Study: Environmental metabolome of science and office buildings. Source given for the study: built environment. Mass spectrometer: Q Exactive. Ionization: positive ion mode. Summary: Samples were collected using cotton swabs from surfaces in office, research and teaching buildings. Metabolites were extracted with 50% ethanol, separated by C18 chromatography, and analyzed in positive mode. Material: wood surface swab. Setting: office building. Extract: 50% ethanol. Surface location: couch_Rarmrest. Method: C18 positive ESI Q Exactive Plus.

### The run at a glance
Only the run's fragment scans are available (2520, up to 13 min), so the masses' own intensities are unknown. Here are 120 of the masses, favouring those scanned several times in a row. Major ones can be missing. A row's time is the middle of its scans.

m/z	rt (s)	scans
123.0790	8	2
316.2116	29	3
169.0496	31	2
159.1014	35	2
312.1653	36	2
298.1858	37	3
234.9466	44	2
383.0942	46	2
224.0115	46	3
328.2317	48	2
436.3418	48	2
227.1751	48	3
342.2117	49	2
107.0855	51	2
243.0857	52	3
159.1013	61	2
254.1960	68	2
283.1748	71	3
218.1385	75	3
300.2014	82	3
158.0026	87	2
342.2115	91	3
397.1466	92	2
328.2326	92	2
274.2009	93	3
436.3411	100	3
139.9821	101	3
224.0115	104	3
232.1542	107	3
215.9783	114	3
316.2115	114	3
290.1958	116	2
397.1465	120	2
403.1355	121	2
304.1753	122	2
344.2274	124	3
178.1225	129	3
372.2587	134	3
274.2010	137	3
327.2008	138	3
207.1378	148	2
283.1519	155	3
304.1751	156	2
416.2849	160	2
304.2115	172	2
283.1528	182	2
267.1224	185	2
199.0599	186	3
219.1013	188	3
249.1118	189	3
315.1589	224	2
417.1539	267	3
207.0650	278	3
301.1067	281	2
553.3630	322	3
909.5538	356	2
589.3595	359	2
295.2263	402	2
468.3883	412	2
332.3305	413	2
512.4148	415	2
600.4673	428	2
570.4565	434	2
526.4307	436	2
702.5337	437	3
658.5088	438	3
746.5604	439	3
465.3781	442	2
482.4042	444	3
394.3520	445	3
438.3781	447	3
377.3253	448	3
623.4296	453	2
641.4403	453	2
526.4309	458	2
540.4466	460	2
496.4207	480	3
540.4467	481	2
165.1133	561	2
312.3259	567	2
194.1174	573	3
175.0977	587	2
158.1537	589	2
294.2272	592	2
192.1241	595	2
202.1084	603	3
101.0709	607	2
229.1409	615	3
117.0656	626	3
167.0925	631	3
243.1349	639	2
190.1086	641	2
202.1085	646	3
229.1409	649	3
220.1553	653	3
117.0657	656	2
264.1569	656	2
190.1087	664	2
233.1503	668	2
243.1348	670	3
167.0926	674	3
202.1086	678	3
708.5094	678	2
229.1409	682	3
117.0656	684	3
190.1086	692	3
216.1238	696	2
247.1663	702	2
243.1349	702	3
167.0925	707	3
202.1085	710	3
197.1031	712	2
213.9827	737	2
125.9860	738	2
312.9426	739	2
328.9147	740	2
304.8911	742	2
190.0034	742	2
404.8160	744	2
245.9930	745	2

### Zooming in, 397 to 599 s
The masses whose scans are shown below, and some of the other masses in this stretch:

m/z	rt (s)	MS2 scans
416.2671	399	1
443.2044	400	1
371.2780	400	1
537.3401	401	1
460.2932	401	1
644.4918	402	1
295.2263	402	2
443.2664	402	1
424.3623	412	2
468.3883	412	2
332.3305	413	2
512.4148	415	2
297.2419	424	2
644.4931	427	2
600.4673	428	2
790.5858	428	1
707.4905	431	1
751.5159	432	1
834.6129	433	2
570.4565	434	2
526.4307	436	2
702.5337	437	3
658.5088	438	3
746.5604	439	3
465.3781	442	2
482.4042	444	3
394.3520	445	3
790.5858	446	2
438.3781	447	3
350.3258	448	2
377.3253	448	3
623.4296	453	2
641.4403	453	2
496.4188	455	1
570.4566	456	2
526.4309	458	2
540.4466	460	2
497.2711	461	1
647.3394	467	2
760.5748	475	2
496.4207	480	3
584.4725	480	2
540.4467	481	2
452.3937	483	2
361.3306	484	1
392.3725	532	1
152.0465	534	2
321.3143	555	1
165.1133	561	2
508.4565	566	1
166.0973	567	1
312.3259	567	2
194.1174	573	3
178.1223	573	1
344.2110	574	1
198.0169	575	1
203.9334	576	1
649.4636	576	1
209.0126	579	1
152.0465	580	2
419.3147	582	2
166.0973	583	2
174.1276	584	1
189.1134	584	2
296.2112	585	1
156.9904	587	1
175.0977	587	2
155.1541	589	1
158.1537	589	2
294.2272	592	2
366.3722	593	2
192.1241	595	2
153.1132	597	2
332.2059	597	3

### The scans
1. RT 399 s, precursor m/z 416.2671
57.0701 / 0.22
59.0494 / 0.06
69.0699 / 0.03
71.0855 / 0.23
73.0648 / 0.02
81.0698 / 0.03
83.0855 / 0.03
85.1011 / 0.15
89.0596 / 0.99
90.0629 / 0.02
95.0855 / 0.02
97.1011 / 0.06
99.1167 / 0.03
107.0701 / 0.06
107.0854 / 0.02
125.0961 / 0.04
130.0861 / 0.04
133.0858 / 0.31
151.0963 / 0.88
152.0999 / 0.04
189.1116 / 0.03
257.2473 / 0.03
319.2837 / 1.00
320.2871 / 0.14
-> [M+NH4]+ of C18H38O7S; a weak lead is 2-[2-(2-dodecoxyethoxy)ethoxy]ethyl hydrogen sulfate, CCCCCCCCCCCCOCCOCCOCCOS(=O)(=O)O or something close to it. Likely class: Organic sulfuric acids and derivatives.
Peak formulas, by exact mass:
57.0701 C4H9+
59.0494 C3H7O+
71.0855 C5H11+
85.1011 C6H13+
89.0596 C4H9O2+
97.1011 C7H13+
107.0701 C4H11O3+
133.0858 C6H13O3+
151.0963 C6H15O4+
319.2837 C18H39O4+ (H3NO3S lost)

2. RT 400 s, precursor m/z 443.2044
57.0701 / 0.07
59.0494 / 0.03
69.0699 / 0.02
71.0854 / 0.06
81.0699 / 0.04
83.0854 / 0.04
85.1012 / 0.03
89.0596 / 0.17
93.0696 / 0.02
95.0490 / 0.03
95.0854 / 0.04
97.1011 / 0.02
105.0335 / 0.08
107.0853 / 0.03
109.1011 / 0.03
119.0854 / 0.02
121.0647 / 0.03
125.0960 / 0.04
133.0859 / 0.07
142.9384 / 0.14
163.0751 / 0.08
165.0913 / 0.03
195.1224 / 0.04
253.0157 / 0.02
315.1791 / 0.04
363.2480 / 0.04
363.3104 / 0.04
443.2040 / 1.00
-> Comes out with scan 1, and together they fit one molecule, C18H38O7S, as [M+NH4]+ there and [M+2Na-H]+ here. Going by this scan only: Precursor loses SO3 to 363.2480. By mass alone: 165.0913 C10H13O2+, 133.0859 C6H13O3+, 125.0960 C8H13O+, 121.0647 C8H9O+, 119.0854 C9H11+, 109.1011 C8H13+, 107.0853 C8H11+, 97.1011 C7H13+, 95.0854 C7H11+, 95.0490 C6H7O+, 93.0696 C7H9+, 89.0596 C4H9O2+, 85.1012 C6H13+, 83.0854 C6H11+, 81.0699 C6H9+, 71.0854 C5H11+, 69.0699 C5H9+, 59.0494 C3H7O+, 57.0701 C4H9+. Possible markers: 133.0859 (polyethylene glycol unit), 89.0596 (polyethylene glycol unit). Formula: undetermined. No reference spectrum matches.

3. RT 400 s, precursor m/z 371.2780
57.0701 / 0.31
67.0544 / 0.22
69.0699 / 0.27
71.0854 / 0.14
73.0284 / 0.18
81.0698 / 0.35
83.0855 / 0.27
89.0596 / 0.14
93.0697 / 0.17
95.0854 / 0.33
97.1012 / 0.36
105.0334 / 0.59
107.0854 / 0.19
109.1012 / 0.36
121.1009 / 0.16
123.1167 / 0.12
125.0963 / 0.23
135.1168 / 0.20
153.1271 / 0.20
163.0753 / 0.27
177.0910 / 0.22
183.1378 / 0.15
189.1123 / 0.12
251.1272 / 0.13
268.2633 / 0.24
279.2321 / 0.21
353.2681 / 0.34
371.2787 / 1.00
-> Best ion formula, uncertain: C21H39O5+.
Peak formulas, by exact mass:
57.0701 C4H9+
67.0544 C5H7+
69.0699 C5H9+
71.0854 C5H11+
73.0284 C3H5O2+
81.0698 C6H9+
83.0855 C6H11+
93.0697 C7H9+
95.0854 C7H11+
97.1012 C7H13+
105.0334 C7H5O+
107.0854 C8H11+
109.1012 C8H13+
121.1009 C9H13+
123.1167 C9H15+
125.0963 C8H13O+
135.1168 C10H15+
153.1271 C10H17O+
163.0753 C10H11O2+
177.0910 C11H13O2+
183.1378 C11H19O2+ (C10H20O3 lost)
189.1123 C9H17O4+ (C12H22O lost)
279.2321 C18H31O2+ (C3H8O3 lost)
353.2681 C21H37O4+ (H2O lost)
371.2787 C21H39O5+ (precursor)

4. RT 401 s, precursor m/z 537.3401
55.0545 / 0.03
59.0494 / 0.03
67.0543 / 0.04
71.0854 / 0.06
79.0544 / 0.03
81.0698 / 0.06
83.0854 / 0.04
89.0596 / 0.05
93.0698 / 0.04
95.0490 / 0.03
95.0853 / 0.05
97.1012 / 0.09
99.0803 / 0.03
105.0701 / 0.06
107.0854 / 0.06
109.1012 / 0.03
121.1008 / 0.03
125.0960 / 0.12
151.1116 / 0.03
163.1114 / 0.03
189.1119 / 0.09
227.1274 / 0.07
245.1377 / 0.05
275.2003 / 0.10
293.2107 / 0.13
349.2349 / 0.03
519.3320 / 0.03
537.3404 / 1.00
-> Tentatively CC(C)(C)CC(C)(C)c1ccc(OCCOCCOCCOCCOCCOCCOCCO)cc1 (C28H50O8, [M+Na]+). Likely class: Benzene and substituted derivatives. Another ion of the same compound would help confirm this.
Peak formulas, by exact mass:
55.0545 C4H7+
59.0494 C3H7O+
67.0543 C5H7+
71.0854 C5H11+
79.0544 C6H7+
81.0698 C6H9+
83.0854 C6H11+
93.0698 C7H9+
95.0490 C6H7O+
95.0853 C7H11+
97.1012 C7H13+
99.0803 C6H11O+
105.0701 C8H9+
107.0854 C8H11+
109.1012 C8H13+
121.1008 C9H13+
125.0960 C8H13O+
151.1116 C10H15O+
163.1114 C11H15O+
189.1119 C9H17O4+
227.1274 C12H19O4+
245.1377 C12H21O5+
275.2003 C18H27O2+
293.2107 C18H29O3+
349.2349 C19H34NaO4+ (C9H16O4 lost)
537.3404 C28H50NaO8+ (precursor)

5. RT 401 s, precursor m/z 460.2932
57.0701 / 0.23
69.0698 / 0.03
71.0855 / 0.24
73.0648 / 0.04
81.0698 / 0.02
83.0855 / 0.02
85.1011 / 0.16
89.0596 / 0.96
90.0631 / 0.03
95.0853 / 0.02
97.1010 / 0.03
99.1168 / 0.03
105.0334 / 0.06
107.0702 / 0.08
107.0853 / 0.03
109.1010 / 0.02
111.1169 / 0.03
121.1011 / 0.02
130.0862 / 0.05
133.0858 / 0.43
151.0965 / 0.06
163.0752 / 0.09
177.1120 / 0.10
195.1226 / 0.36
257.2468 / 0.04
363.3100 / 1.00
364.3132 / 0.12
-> [M+NH4]+ of C20H42O8S; a weak lead is CCCCCCCCCCCCOCCOCCOCCOCCOS(=O)(=O)O or something close to it. Likely class: Organic sulfuric acids and derivatives.
Peak formulas, by exact mass:
57.0701 C4H9+
71.0855 C5H11+
85.1011 C6H13+
89.0596 C4H9O2+
105.0334 C7H5O+
107.0702 C4H11O3+
133.0858 C6H13O3+
151.0965 C6H15O4+
163.0752 C10H11O2+
177.1120 C8H17O4+
195.1226 C8H19O5+
363.3100 C20H43O5+ (H3NO3S lost)

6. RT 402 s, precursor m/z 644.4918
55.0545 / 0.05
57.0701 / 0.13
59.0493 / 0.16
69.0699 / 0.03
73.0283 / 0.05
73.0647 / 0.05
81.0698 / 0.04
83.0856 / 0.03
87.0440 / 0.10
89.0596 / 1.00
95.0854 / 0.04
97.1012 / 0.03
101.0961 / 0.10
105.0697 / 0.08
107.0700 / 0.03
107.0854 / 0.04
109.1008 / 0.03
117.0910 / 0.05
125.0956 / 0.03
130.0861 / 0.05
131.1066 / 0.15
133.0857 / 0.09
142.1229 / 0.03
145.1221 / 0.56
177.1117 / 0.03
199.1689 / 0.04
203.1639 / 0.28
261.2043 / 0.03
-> C32H70NO11+; most likely C32H66O11 as [M+NH4]+. No structure assigned. Likely class: Organooxygen compounds. This scan alone may not settle the call.
Candidates for C32H66O11 [M+NH4]+, with the chance of each:
30% CCCCCCCCCCCCOCCOCCOCCOCCOCCOCCOCCOCCOCCOCCO
5% CC(C)CC(C)CC(CC(C)C)OCCOCCOCCOCCOCCOCCOCCOCCOCCOCCO
3% CCCCCCCCCCC(C)OCCOCCOCCOCCOCCOCCOCCOCCOCCOCCO (in silico)
62% none of these
Peak formulas, by exact mass:
55.0545 C4H7+
57.0701 C4H9+
59.0493 C3H7O+
73.0283 C3H5O2+
73.0647 C4H9O+
87.0440 C4H7O2+
89.0596 C4H9O2+
101.0961 C6H13O+
105.0697 C8H9+
117.0910 C6H13O2+
131.1066 C7H15O2+
133.0857 C6H13O3+
145.1221 C8H17O2+
203.1639 C11H23O3+

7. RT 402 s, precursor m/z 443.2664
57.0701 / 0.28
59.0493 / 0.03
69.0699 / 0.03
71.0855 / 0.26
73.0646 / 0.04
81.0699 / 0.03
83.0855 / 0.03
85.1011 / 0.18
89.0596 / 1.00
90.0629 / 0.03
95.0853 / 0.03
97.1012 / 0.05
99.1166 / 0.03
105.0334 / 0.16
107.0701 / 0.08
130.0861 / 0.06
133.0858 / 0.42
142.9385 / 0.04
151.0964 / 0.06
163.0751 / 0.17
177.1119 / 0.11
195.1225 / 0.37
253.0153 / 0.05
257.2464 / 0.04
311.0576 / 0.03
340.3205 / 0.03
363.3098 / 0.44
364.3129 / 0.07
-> Appears at about the same time as scan 5, and together they fit one molecule, C20H42O8S, as [M+NH4]+ there and [M+H]+ here. [M+H]+ of C20H42O8S; probably CCCCCCCCCCCCOCCOCCOCCOCCOS(=O)(=O)O or a near isomer. Likely class: Organic sulfuric acids and derivatives.
Peak formulas, by exact mass:
57.0701 C4H9+
71.0855 C5H11+
85.1011 C6H13+
89.0596 C4H9O2+
97.1012 C7H13+
105.0334 C7H5O+
107.0701 C4H11O3+
133.0858 C6H13O3+
151.0964 C6H15O4+
163.0751 C10H11O2+
177.1119 C8H17O4+
195.1225 C8H19O5+
363.3098 C20H43O5+ (SO3 lost)

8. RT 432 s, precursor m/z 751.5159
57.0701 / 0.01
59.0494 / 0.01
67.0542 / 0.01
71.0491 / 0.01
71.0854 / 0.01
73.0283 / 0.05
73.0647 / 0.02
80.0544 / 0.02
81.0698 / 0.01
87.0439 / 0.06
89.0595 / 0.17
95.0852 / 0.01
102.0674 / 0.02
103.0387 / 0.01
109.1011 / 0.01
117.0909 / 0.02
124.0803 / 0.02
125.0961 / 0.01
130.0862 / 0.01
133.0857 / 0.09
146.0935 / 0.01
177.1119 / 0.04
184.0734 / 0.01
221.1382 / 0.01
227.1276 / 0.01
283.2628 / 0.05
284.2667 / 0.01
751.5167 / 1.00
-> By mass alone: 133.0857 C6H13O3+, 130.0862 C6H12NO2+, 117.0909 C6H13O2+, 109.1011 C8H13+, 95.0852 C7H11+, 89.0595 C4H9O2+, 87.0439 C4H7O2+, 81.0698 C6H9+, 73.0647 C4H9O+, 73.0283 C3H5O2+, 57.0701 C4H9+. Possible markers: 133.0857 (polyethylene glycol unit), 89.0595 (polyethylene glycol unit). Formula: undetermined. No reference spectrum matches.

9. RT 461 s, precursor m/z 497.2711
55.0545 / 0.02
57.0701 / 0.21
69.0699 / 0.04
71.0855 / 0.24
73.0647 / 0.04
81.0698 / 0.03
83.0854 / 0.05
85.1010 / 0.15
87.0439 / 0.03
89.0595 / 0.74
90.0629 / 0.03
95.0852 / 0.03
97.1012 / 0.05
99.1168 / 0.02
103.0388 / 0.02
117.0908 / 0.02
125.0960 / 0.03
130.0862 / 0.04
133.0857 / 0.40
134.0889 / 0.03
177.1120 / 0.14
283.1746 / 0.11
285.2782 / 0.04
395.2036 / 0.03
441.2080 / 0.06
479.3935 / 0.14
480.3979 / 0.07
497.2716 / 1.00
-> C24H42NaO9+; most likely C24H42O9 as [M+Na]+. No structure assigned.
Peak formulas, by exact mass:
57.0701 C4H9+
69.0699 C5H9+
71.0855 C5H11+
73.0647 C4H9O+
83.0854 C6H11+
85.1010 C6H13+
87.0439 C4H7O2+
89.0595 C4H9O2+
97.1012 C7H13+
133.0857 C6H13O3+
177.1120 C8H17O4+
283.1746 C12H27O7+
285.2782 C18H37O2+
441.2080 C20H34NaO9+ (C4H8 lost)
497.2716 C24H42NaO9+ (precursor)

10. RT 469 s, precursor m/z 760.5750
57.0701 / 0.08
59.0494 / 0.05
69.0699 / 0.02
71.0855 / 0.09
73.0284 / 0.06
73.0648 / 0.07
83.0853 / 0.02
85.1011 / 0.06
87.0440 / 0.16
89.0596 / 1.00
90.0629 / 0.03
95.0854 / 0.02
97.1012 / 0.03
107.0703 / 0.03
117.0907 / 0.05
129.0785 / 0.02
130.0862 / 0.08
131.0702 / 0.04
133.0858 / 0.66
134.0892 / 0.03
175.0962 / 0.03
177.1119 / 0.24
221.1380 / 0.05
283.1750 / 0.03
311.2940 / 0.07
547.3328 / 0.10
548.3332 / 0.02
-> C38H82NO13+; most likely C38H78O13 as [M+NH4]+. No structure assigned. Likely class: Organooxygen compounds.
Peak formulas, by exact mass:
57.0701 C4H9+
59.0494 C3H7O+
71.0855 C5H11+
73.0284 C3H5O2+
73.0648 C4H9O+
85.1011 C6H13+
87.0440 C4H7O2+
89.0596 C4H9O2+
117.0907 C6H13O2+
131.0702 C6H11O3+
133.0858 C6H13O3+
177.1119 C8H17O4+
221.1380 C10H21O5+
311.2940 C20H39O2+
547.3328 C24H51O13+

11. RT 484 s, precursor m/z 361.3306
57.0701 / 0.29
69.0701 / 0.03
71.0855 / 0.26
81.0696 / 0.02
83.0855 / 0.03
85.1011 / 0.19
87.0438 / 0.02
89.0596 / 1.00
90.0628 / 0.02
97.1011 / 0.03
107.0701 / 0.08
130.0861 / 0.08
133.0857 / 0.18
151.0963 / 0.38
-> Composition C21H45O4+; not identified further. Likely class: Organooxygen compounds.
Peak formulas, by exact mass:
57.0701 C4H9+
71.0855 C5H11+
85.1011 C6H13+
107.0701 C4H11O3+
151.0963 C6H15O4+

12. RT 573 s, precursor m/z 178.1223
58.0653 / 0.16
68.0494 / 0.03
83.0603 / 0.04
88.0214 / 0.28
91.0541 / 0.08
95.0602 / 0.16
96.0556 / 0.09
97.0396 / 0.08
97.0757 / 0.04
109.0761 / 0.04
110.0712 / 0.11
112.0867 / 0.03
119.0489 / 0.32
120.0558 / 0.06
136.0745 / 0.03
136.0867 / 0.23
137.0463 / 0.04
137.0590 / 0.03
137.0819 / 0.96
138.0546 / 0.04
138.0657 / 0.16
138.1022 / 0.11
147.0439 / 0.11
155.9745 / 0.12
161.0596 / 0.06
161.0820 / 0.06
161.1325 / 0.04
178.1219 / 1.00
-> Best ion formula, uncertain: C11H16NO+. Much of the strong signal is not assigned to this ion.

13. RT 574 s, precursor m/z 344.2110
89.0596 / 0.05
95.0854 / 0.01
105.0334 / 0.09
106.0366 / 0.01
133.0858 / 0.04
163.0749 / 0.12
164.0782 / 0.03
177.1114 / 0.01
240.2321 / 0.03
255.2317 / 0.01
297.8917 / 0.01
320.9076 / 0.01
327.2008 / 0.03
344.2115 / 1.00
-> By mass alone: 133.0858 C6H13O3+, 95.0854 C7H11+, 89.0596 C4H9O2+. Possible markers: 133.0858 (polyethylene glycol unit), 89.0596 (polyethylene glycol unit). Formula: undetermined. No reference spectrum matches.

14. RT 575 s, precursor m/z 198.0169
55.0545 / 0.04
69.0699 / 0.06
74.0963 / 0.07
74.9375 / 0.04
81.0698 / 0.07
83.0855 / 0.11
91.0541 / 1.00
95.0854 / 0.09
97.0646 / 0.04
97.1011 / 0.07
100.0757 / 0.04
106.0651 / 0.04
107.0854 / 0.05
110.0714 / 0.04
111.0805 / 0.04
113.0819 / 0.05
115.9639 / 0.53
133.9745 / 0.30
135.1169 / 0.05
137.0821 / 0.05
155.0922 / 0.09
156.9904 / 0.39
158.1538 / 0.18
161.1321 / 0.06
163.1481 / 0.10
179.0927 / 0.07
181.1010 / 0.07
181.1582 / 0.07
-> Formula: undetermined. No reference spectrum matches.

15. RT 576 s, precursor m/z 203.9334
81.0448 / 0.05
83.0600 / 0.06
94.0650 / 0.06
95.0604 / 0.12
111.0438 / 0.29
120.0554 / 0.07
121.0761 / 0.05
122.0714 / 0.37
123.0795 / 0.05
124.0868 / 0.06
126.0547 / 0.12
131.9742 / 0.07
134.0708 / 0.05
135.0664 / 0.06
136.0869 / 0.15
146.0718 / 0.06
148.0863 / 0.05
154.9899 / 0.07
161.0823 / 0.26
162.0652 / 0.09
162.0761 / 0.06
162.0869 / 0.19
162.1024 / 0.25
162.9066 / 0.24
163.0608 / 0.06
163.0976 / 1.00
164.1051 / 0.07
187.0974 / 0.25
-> Formula: undetermined. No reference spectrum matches.

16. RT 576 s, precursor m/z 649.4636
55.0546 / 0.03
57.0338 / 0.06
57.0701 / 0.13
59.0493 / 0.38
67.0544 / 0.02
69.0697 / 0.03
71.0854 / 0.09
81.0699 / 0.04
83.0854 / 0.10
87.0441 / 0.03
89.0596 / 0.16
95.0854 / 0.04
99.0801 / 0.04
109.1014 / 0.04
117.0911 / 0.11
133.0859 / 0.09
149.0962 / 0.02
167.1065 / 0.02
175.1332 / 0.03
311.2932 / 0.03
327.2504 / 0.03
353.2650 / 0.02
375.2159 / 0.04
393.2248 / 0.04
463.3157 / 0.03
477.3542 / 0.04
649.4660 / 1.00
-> C36H66NaO8+; most likely C36H66O8 as [M+Na]+. No structure assigned. This scan alone may not settle the call.
Peak formulas, by exact mass:
55.0546 C4H7+
57.0338 C3H5O+
57.0701 C4H9+
59.0493 C3H7O+
67.0544 C5H7+
69.0697 C5H9+
71.0854 C5H11+
81.0699 C6H9+
83.0854 C6H11+
87.0441 C4H7O2+
95.0854 C7H11+
99.0801 C6H11O+
109.1014 C8H13+
117.0911 C6H13O2+
149.0962 C10H13O+
167.1065 C10H15O2+
175.1332 C9H19O3+
311.2932 C20H39O2+
327.2504 C17H36NaO4+
353.2650 C19H38NaO4+
393.2248 C20H34NaO6+
477.3542 C27H50NaO5+ (C9H16O3 lost)
649.4660 C36H66NaO8+ (precursor)

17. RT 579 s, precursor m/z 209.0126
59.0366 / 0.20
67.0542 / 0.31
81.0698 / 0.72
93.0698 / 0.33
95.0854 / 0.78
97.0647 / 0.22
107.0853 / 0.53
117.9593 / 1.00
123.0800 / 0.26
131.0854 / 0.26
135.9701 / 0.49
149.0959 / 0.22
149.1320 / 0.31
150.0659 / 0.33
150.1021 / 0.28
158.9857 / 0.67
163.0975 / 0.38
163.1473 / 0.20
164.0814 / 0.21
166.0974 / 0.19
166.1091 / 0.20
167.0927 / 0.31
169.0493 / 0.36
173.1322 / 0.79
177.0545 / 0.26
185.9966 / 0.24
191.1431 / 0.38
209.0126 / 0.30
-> By mass alone: 67.0542 C5H7+. Formula: undetermined. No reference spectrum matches.

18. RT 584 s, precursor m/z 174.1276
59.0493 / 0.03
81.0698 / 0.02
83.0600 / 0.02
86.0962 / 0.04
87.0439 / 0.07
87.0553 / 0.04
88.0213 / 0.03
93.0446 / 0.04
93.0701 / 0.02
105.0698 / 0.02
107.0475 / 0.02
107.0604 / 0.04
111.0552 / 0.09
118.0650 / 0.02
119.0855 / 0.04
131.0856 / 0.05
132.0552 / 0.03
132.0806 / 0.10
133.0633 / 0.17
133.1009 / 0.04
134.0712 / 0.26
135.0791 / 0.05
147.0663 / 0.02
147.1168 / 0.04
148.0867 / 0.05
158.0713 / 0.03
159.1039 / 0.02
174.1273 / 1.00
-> Best ion formula, uncertain: C12H16N+.

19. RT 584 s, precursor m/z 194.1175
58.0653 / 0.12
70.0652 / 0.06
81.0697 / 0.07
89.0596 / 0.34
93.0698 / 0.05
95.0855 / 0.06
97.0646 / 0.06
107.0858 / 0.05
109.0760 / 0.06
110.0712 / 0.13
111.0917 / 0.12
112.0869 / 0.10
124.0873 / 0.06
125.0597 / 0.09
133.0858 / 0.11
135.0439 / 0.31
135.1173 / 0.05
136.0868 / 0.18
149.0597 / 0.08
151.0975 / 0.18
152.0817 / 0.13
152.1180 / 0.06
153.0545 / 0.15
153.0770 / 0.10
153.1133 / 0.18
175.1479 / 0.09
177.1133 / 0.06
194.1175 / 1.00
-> C11H16NO2+; most likely C11H15NO2 as [M+H]+. No structure assigned.

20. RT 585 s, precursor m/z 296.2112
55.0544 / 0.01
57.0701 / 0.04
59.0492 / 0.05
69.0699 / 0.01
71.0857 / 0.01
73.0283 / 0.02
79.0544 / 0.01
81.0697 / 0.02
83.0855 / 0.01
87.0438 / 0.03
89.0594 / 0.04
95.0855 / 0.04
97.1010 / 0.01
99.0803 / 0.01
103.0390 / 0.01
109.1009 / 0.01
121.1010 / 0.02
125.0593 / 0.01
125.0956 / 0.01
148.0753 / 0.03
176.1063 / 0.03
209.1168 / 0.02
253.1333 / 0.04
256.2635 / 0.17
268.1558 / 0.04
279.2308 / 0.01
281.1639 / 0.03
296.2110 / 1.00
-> By mass alone: 121.1010 C9H13+, 109.1009 C8H13+, 97.1010 C7H13+, 95.0855 C7H11+, 89.0594 C4H9O2+, 87.0438 C4H7O2+, 83.0855 C6H11+, 81.0697 C6H9+, 79.0544 C6H7+, 73.0283 C3H5O2+, 71.0857 C5H11+, 69.0699 C5H9+, 59.0492 C3H7O+, 57.0701 C4H9+, 55.0544 C4H7+. Possible markers: 89.0594 (polyethylene glycol unit). Formula: undetermined. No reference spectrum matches.

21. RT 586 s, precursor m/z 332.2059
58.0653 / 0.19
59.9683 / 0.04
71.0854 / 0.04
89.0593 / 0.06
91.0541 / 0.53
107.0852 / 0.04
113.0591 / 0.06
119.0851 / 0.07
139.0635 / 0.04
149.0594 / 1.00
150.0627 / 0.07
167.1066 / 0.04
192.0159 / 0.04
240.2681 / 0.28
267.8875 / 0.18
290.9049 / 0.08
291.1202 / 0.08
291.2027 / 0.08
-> Best ion formula, uncertain: C16H30NO6+. This spectrum alone may not be enough to confirm it.
Peak formulas, by exact mass:
58.0653 C3H8N+
89.0593 C4H9O2+
91.0541 C7H7+
107.0852 C8H11+
113.0591 C6H9O2+
119.0851 C9H11+
149.0594 C9H9O2+
167.1066 C10H15O2+ (C6H15NO4 lost)

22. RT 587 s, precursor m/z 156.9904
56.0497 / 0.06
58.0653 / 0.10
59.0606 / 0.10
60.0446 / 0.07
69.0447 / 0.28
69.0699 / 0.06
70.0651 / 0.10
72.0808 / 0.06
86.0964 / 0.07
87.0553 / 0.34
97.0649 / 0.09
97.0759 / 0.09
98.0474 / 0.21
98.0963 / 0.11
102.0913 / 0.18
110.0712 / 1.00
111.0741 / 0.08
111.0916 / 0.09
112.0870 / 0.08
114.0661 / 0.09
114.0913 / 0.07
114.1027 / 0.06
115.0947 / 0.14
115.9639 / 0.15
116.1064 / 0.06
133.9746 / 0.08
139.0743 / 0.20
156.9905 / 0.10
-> Formula: undetermined. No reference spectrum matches.

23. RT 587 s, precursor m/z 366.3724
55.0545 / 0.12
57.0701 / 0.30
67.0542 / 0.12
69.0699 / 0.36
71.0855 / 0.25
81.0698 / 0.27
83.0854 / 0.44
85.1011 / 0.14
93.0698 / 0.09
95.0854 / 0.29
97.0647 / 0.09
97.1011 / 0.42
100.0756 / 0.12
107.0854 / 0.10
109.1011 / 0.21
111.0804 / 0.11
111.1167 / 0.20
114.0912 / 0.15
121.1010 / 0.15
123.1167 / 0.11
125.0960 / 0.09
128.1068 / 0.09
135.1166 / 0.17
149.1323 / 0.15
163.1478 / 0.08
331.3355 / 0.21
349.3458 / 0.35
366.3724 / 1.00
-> C24H48NO+; most likely C24H47NO as [M+H]+. No structure assigned. Likely class: Fatty Acyls.
Peak formulas, by exact mass:
55.0545 C4H7+
57.0701 C4H9+
67.0542 C5H7+
69.0699 C5H9+
71.0855 C5H11+
81.0698 C6H9+
83.0854 C6H11+
85.1011 C6H13+
93.0698 C7H9+
95.0854 C7H11+
97.0647 C6H9O+
97.1011 C7H13+
100.0756 C5H10NO+
107.0854 C8H11+
109.1011 C8H13+
111.0804 C7H11O+
111.1167 C8H15+
114.0912 C6H12NO+
121.1010 C9H13+
123.1167 C9H15+
125.0960 C8H13O+
128.1068 C7H14NO+
135.1166 C10H15+
149.1323 C11H17+
163.1478 C12H19+
331.3355 C24H43+ (H2O + NH3 lost)
349.3458 C24H45O+ (NH3 lost)
366.3724 C24H48NO+ (precursor)

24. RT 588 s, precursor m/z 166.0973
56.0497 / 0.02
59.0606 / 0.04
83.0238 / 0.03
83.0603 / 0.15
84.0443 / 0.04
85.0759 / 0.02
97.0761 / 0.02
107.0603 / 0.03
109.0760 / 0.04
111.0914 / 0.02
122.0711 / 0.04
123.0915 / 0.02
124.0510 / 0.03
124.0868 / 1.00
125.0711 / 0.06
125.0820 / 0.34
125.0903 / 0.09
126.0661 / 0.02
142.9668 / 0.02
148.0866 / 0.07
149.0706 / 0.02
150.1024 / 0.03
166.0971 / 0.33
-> C8H12N3O+; most likely C8H11N3O as [M+H]+. No structure assigned.
Candidates for C8H11N3O [M+H]+, with the chance of each:
9% N-(2,5-dimethylpyrimidin-4-yl)acetamide, CC(=O)Nc1nc(C)ncc1C (in silico)
4% CC(=O)Nc1cnc(C)nc1C (in silico)
4% CC(=O)Nc1nc(C)cnc1C (in silico)
83% none of these
Peak formulas, by exact mass:
59.0606 C2H7N2+ (C6H5NO lost)
83.0603 C4H7N2+ (C4H5NO lost)
122.0711 C6H8N3+ (C2H4O lost)
124.0868 C6H10N3+ (C2H2O lost)
125.0711 C6H9N2O+ (C2H3N lost)
148.0866 C8H10N3+ (H2O lost)
166.0971 C8H12N3O+ (precursor)

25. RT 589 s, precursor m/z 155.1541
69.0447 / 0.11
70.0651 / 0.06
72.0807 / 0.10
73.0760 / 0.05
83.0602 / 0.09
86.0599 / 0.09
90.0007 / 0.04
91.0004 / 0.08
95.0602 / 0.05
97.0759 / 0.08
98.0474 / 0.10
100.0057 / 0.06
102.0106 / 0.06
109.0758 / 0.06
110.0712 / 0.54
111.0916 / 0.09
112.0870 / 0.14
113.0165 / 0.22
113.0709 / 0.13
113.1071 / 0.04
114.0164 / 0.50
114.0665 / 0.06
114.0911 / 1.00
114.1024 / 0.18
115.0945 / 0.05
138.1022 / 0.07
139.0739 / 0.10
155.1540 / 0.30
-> By mass alone: 111.0916 C6H11N2+, 97.0759 C5H9N2+, 83.0602 C4H7N2+, 73.0760 C3H9N2+, 72.0807 C4H10N+, 70.0651 C4H8N+, 69.0447 C3H5N2+. Formula: undetermined. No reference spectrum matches.

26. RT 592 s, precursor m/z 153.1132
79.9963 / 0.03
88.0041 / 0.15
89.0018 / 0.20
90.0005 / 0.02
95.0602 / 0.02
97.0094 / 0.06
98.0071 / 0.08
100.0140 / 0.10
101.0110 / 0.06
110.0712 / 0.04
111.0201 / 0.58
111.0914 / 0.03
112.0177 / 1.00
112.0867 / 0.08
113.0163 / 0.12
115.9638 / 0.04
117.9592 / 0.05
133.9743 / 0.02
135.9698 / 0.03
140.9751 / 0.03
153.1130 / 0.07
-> Composition C7H13N4+; not identified further. This scan alone may not settle the call. Much of the strong signal is not assigned to this ion.

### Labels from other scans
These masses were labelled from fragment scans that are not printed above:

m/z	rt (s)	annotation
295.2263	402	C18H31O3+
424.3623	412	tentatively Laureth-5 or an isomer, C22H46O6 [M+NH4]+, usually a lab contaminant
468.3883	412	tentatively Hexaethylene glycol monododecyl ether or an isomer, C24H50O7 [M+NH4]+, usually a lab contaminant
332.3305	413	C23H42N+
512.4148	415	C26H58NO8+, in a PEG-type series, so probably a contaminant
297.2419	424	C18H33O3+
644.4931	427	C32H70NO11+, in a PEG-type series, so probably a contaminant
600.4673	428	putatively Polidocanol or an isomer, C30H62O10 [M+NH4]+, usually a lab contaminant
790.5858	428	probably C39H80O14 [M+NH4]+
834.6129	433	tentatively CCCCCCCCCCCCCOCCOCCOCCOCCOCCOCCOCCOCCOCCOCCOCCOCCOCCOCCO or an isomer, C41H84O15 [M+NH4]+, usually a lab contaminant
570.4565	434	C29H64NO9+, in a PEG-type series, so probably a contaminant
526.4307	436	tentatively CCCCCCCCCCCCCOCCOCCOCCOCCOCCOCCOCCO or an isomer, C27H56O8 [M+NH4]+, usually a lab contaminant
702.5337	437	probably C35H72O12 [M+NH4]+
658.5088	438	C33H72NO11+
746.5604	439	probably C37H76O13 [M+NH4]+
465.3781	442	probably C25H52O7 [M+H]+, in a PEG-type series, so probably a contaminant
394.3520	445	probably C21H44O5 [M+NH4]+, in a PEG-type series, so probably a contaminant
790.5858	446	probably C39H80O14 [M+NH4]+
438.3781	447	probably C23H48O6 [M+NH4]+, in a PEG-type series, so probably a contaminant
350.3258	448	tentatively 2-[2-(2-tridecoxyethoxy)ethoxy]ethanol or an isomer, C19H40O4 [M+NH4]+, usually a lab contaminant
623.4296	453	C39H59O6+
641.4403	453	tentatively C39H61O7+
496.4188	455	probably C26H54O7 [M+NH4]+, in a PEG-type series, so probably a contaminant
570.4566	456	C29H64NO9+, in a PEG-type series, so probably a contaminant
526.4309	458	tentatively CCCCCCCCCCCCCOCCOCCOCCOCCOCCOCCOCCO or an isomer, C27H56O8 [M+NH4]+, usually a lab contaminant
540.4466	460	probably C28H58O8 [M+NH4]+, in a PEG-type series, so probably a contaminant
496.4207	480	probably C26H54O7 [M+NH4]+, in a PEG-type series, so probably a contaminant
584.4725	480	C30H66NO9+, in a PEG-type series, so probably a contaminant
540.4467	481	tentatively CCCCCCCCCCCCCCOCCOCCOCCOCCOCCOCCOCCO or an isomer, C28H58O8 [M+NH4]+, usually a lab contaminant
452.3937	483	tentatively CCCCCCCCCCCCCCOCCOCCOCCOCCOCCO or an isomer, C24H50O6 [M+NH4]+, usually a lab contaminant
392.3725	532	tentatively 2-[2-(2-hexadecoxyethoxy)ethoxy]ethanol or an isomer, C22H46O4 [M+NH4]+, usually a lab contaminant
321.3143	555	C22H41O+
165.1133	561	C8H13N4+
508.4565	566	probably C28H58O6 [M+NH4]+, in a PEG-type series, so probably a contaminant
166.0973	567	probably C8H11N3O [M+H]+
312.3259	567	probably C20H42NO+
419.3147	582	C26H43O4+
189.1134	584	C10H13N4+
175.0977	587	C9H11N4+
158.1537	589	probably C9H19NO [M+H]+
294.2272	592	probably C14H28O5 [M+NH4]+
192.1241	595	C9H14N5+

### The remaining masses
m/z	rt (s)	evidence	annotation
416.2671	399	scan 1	tentatively 2-[2-(2-dodecoxyethoxy)ethoxy]ethyl hydrogen sulfate or an isomer, C18H38O7S [M+NH4]+, usually a lab contaminant
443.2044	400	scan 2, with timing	probably [M+2Na-H]+ of the molecule that gives 416.2671 (C18H38O7S), usually a lab contaminant
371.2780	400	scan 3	tentatively C21H39O5+
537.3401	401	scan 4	tentatively CC(C)(C)CC(C)(C)c1ccc(OCCOCCOCCOCCOCCOCCOCCO)cc1, C28H50O8 [M+Na]+, usually a lab contaminant
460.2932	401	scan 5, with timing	probably [M+NH4]+ of the molecule that gives 443.2664 (likely CCCCCCCCCCCCOCCOCCOCCOCCOS(=O)(=O)O or an isomer), usually a lab contaminant
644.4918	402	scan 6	probably C32H66O11 [M+NH4]+
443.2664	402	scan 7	likely CCCCCCCCCCCCOCCOCCOCCOCCOS(=O)(=O)O or an isomer, C20H42O8S [M+H]+, usually a lab contaminant
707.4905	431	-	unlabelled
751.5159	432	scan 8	unlabelled
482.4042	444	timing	probably [M+NH4]+ of the molecule that gives 465.3781 (C25H52O7), in a PEG-type series, so probably a contaminant
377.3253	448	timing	probably [M+H]+ of the molecule that gives 394.3520 (C21H44O5), in a PEG-type series, so probably a contaminant
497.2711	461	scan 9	probably C24H42O9 [M+Na]+
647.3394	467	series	probably a PEG-type polymer or detergent, in a series 44.026 Da apart in neutral mass
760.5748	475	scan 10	probably C38H78O13 [M+NH4]+, in a PEG-type series, so probably a contaminant
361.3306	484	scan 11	C21H45O4+
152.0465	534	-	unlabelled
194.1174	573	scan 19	probably C11H15NO2 [M+H]+
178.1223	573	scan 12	tentatively C11H16NO+ (the spectrum may be mixed)
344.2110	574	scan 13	unlabelled
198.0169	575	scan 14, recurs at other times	unlabelled (perhaps background, or a peak's tail)
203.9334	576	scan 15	unlabelled
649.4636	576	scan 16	probably C36H66O8 [M+Na]+
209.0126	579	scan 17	unlabelled
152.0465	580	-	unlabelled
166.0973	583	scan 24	probably C8H11N3O [M+H]+
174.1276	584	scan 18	tentatively C12H16N+
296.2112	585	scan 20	unlabelled
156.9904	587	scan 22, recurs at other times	unlabelled (perhaps background, or a peak's tail)
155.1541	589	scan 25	unlabelled
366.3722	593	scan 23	probably C24H47NO [M+H]+
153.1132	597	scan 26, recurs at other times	probably C7H13N4+ (the spectrum may be mixed) (perhaps background, or a peak's tail)
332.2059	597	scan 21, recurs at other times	tentatively C16H30NO6+ (perhaps background, or a peak's tail)

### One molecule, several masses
- At 399 s, 2 masses probably come from one molecule, tentatively 2-[2-(2-dodecoxyethoxy)ethoxy]ethyl hydrogen sulfate or an isomer (C18H38O7S), usually a lab contaminant: 416.2671 [M+NH4]+ and 443.2044 [M+2Na-H]+.
- At 402 s, 2 masses probably come from one molecule, likely CCCCCCCCCCCCOCCOCCOCCOCCOS(=O)(=O)O or an isomer (C20H42O8S), usually a lab contaminant: 443.2664 [M+H]+ and 460.2932 [M+NH4]+.
- At 442 s, 2 masses probably come from one molecule, C25H52O7, in a PEG-type series, so probably a contaminant: 465.3781 [M+H]+ and 482.4042 [M+NH4]+.
- At 445 s, 2 masses probably come from one molecule, C21H44O5, in a PEG-type series, so probably a contaminant: 394.3520 [M+NH4]+ and 377.3253 [M+H]+.